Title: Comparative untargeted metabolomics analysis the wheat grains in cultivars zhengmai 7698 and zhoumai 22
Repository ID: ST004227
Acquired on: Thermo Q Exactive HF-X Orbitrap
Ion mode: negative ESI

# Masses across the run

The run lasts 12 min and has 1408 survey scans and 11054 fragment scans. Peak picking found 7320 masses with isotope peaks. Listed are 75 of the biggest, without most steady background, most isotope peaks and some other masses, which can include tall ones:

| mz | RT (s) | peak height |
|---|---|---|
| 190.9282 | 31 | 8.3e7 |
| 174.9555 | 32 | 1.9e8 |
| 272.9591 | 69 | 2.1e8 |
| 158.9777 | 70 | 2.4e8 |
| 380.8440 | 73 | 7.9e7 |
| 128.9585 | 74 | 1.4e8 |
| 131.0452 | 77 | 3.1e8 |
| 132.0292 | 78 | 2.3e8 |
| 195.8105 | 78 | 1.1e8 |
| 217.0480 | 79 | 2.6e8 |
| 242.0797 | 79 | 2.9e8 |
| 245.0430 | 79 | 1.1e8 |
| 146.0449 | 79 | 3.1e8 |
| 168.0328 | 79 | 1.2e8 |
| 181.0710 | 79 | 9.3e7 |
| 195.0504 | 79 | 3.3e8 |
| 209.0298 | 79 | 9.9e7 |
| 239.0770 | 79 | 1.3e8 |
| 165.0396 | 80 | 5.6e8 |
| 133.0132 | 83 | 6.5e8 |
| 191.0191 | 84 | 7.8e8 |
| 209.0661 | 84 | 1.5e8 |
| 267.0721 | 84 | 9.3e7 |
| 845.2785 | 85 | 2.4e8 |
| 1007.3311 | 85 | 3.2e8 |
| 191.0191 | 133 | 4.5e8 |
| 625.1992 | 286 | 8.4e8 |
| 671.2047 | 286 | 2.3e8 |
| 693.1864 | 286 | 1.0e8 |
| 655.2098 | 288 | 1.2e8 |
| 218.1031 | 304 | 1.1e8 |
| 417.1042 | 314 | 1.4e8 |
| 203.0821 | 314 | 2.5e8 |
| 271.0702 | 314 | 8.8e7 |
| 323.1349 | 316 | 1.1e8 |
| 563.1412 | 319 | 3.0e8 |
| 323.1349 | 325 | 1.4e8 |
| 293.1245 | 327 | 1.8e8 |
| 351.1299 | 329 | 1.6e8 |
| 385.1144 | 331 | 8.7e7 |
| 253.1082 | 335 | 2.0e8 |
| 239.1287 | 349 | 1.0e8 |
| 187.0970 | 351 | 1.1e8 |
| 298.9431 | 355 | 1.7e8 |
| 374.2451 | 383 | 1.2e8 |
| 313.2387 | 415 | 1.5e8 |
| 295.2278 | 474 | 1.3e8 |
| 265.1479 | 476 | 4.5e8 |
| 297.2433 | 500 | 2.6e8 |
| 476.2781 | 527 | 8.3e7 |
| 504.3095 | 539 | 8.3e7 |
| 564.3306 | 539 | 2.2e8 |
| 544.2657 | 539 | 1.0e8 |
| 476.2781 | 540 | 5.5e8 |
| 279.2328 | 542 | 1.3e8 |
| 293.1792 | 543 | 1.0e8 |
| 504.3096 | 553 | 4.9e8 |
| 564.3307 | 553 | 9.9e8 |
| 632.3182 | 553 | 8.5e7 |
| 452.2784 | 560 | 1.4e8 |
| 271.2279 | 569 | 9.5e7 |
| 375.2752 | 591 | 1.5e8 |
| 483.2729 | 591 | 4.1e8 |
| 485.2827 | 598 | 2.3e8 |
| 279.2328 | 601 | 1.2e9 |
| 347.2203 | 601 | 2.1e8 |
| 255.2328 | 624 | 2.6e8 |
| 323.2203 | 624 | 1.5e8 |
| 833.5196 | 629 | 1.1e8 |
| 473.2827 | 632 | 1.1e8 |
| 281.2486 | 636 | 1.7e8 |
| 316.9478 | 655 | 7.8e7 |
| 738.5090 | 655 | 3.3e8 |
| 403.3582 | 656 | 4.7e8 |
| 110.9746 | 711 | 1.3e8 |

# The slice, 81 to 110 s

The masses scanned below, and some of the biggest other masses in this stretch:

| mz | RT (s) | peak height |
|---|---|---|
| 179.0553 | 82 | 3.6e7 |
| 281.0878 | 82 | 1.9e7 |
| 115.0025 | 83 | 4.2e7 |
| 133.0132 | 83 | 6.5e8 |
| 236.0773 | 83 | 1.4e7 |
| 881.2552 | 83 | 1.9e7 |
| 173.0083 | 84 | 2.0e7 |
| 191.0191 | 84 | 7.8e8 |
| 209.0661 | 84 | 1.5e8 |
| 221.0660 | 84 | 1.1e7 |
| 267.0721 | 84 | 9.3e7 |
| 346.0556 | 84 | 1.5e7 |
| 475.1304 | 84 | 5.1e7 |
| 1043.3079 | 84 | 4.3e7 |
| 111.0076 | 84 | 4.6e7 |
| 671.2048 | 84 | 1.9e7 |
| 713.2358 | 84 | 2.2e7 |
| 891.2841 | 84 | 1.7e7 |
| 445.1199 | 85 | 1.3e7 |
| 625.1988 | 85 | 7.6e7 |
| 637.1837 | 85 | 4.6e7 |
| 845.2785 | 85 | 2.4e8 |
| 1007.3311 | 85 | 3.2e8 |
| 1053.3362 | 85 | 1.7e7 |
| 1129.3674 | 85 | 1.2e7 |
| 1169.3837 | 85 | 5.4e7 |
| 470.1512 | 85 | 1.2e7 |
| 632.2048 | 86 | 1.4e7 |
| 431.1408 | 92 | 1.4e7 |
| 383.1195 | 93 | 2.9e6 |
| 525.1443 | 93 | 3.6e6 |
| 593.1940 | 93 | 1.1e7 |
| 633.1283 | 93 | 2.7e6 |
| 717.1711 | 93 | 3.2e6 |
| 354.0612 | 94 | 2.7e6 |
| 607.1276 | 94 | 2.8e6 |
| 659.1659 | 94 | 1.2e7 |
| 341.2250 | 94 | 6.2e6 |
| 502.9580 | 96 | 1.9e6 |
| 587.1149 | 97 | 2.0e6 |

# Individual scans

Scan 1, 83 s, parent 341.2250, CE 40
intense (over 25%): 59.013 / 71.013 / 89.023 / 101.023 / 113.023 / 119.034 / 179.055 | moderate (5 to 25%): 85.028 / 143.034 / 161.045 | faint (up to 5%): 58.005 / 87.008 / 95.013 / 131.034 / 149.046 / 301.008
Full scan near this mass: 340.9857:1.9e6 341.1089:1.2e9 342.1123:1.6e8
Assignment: Unassigned. The spectrum may be mixed.

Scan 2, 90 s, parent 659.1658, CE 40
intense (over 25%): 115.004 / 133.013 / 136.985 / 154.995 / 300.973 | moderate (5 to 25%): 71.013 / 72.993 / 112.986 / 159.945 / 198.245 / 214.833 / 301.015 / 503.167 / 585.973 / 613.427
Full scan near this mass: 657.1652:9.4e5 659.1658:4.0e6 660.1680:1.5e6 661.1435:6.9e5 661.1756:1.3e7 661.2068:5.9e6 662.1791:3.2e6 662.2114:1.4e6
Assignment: Best ion formula, uncertain: C22H36NaO21-. This ion alone may not settle the call.
Peaks:
m/z 301.015 C9H10NaO10-
m/z 154.995 C4H4NaO5-
m/z 136.985 C4H2NaO4-
m/z 133.013 C4H5O5-
m/z 72.993 C2HO3-
m/z 71.013 C3H3O2-

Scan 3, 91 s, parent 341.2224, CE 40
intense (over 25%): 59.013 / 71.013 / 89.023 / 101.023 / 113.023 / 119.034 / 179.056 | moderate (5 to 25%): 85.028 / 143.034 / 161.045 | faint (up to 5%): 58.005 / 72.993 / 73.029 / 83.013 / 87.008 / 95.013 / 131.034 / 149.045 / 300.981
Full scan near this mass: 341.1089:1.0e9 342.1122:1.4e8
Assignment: Unknown. The spectrum may be mixed.

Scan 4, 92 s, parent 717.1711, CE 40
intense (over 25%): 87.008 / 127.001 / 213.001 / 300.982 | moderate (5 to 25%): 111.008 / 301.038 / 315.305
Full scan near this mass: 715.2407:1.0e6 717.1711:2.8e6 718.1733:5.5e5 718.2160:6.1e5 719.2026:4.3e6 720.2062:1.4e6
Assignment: Not annotated.

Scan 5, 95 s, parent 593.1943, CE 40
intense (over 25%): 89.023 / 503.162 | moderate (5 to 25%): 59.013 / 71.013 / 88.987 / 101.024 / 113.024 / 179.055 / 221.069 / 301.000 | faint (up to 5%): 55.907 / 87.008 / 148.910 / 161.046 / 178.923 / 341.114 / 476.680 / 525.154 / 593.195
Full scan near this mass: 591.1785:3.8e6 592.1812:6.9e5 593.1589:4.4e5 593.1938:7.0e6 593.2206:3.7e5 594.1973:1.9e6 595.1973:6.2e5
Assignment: Best ion formula, uncertain: C21H37O19-.
Peaks:
m/z 593.195 C21H37O19- (precursor)
m/z 179.055 C6H11O6-
m/z 113.024 C5H5O3-
m/z 101.024 C4H5O3-
m/z 89.023 C3H5O3-
m/z 88.987 C2HO4-
m/z 87.008 C3H3O3-
m/z 71.013 C3H3O2-
m/z 59.013 C2H3O2-

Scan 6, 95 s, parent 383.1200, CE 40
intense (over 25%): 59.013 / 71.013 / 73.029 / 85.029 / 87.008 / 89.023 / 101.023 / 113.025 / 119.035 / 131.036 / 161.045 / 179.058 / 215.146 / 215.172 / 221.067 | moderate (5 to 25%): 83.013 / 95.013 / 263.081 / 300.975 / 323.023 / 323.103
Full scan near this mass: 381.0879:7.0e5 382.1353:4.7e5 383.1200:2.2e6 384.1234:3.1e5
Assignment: Mass differences fit C12H20O10 to 59.013.

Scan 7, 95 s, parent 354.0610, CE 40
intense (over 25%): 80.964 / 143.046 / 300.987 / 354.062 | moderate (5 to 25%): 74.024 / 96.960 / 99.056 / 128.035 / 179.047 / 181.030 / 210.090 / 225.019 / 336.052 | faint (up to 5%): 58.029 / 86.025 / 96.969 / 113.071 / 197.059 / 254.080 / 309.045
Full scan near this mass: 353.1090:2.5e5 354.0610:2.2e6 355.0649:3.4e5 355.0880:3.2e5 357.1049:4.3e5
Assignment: Formula candidates: C10H16N3O9S-, score 0.15.

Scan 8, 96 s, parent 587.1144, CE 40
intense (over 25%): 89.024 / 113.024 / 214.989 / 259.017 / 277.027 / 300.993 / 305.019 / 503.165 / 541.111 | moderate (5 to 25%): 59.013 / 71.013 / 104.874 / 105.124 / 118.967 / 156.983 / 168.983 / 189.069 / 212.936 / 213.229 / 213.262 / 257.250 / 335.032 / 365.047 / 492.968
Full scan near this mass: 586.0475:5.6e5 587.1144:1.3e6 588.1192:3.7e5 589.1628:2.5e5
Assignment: Unknown.

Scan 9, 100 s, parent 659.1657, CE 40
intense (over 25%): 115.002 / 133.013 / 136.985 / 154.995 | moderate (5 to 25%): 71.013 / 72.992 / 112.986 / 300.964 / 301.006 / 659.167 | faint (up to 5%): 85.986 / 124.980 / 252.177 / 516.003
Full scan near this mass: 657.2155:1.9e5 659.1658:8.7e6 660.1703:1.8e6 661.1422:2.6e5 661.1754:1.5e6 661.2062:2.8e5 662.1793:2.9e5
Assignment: Best ion formula, uncertain: C22H36NaO21-. This ion alone may not settle the call.
Peaks:
m/z 659.167 C22H36NaO21- (precursor)
m/z 154.995 C4H4NaO5-
m/z 136.985 C4H2NaO4-
m/z 133.013 C4H5O5-
m/z 115.002 C4H3O4-
m/z 112.986 C2H2NaO4-
m/z 72.992 C2HO3-
m/z 71.013 C3H3O2-

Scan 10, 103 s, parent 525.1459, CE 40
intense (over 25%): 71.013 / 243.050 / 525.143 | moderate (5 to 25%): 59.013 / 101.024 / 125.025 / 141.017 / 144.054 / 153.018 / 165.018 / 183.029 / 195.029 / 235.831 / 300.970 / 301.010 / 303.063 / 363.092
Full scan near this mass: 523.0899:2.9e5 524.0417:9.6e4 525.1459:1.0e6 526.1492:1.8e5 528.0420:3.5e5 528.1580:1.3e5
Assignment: Best ion formula, uncertain: C20H29O16-.
Peaks:
m/z 525.143 C20H29O16- (precursor)
m/z 243.050 C10H11O7-
m/z 195.029 C9H7O5-
m/z 183.029 C8H7O5-
m/z 165.018 C8H5O4-
m/z 153.018 C7H5O4-
m/z 101.024 C4H5O3-
m/z 71.013 C3H3O2-
m/z 59.013 C2H3O2-

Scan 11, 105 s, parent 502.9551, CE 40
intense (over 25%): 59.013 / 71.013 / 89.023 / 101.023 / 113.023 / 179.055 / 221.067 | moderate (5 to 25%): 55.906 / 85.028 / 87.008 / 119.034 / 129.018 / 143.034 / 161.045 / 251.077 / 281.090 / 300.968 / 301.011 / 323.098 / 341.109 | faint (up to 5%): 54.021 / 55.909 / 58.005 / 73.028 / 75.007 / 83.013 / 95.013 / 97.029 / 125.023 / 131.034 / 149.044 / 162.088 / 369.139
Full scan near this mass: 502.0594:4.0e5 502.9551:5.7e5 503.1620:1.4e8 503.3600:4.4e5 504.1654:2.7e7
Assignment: Unknown. The spectrum may be mixed.

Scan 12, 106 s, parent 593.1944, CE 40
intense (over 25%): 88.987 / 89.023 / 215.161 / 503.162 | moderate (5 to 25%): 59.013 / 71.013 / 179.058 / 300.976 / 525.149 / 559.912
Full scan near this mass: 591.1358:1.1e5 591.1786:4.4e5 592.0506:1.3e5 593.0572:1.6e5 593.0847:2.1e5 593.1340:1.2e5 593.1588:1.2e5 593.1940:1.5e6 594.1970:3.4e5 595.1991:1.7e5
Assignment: Best ion formula, uncertain: C21H37O19-.

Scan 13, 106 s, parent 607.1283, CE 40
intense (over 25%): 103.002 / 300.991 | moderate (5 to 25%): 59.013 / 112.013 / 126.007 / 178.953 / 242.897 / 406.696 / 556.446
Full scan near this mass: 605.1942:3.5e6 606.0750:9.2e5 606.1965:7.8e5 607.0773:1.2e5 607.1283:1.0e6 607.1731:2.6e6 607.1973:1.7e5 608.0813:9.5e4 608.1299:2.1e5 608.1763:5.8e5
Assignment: No annotation. The spectrum may be mixed.

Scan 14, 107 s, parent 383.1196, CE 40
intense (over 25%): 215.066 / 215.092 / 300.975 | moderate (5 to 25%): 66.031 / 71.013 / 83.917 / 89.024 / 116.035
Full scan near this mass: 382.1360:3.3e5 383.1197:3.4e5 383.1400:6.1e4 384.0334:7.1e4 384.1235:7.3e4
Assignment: C14H23O12-; most likely C14H24O12 as [M-H]-. No structure assigned. Likely class: Organooxygen compounds. A better scan would help confirm this.
Peaks:
m/z 215.092 C10H15O5-
m/z 89.024 C3H5O3-
m/z 71.013 C3H3O2-

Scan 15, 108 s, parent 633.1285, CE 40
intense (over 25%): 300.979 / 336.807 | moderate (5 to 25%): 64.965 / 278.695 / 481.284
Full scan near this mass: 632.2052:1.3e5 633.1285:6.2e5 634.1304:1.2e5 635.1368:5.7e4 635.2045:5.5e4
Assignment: Best ion formula, uncertain: C18H34O22P-.

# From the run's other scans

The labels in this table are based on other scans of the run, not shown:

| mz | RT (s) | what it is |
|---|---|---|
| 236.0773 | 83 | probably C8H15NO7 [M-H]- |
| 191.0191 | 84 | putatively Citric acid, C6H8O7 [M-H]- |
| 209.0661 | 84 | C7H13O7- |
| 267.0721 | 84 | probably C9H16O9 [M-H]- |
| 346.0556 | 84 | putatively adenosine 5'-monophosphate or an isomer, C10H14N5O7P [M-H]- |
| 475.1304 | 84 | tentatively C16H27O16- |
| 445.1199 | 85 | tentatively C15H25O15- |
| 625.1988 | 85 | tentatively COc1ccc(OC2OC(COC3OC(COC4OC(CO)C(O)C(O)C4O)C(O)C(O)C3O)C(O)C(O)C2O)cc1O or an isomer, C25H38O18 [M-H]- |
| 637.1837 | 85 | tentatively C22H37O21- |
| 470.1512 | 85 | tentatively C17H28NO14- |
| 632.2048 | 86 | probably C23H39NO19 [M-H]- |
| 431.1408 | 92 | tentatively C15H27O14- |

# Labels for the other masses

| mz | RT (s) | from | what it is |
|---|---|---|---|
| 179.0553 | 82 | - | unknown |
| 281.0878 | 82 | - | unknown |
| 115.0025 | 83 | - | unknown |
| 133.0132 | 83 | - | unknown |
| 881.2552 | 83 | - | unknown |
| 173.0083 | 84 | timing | probably [M-H-H2O]- of the molecule that gives 191.0191 (putatively Citric acid) |
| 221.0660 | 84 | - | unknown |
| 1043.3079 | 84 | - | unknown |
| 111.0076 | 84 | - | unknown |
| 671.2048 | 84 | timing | probably [M+HCOO]- of the molecule that gives 625.1988 (C25H38O18) |
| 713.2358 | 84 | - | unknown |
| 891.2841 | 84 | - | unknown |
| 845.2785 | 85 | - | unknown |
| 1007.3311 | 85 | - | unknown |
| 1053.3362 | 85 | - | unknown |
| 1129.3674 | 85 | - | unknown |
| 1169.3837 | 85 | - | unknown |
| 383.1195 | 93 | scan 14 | probably C14H24O12 [M-H]- |
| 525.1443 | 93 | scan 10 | tentatively C20H29O16- |
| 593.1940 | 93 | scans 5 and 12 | tentatively C21H37O19- |
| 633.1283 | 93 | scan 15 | tentatively C18H34O22P- |
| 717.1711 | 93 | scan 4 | unknown |
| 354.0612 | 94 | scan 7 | unknown |
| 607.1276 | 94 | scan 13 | unknown |
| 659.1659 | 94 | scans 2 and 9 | tentatively C22H36NaO21- |
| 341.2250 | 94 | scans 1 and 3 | unknown |
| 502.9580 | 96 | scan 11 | unknown |
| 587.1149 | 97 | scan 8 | unknown |

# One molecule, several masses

- At 84 s, 2 masses probably come from one molecule, putatively Citric acid (C6H8O7): 191.0191 [M-H]- and 173.0083 [M-H-H2O]-.
- At 85 s, 2 masses probably come from one molecule, tentatively COc1ccc(OC2OC(COC3OC(COC4OC(CO)C(O)C(O)C4O)C(O)C(O)C3O)C(O)C(O)C2O)cc1O or an isomer (C25H38O18): 625.1988 [M-H]- and 671.2048 [M+HCOO]-.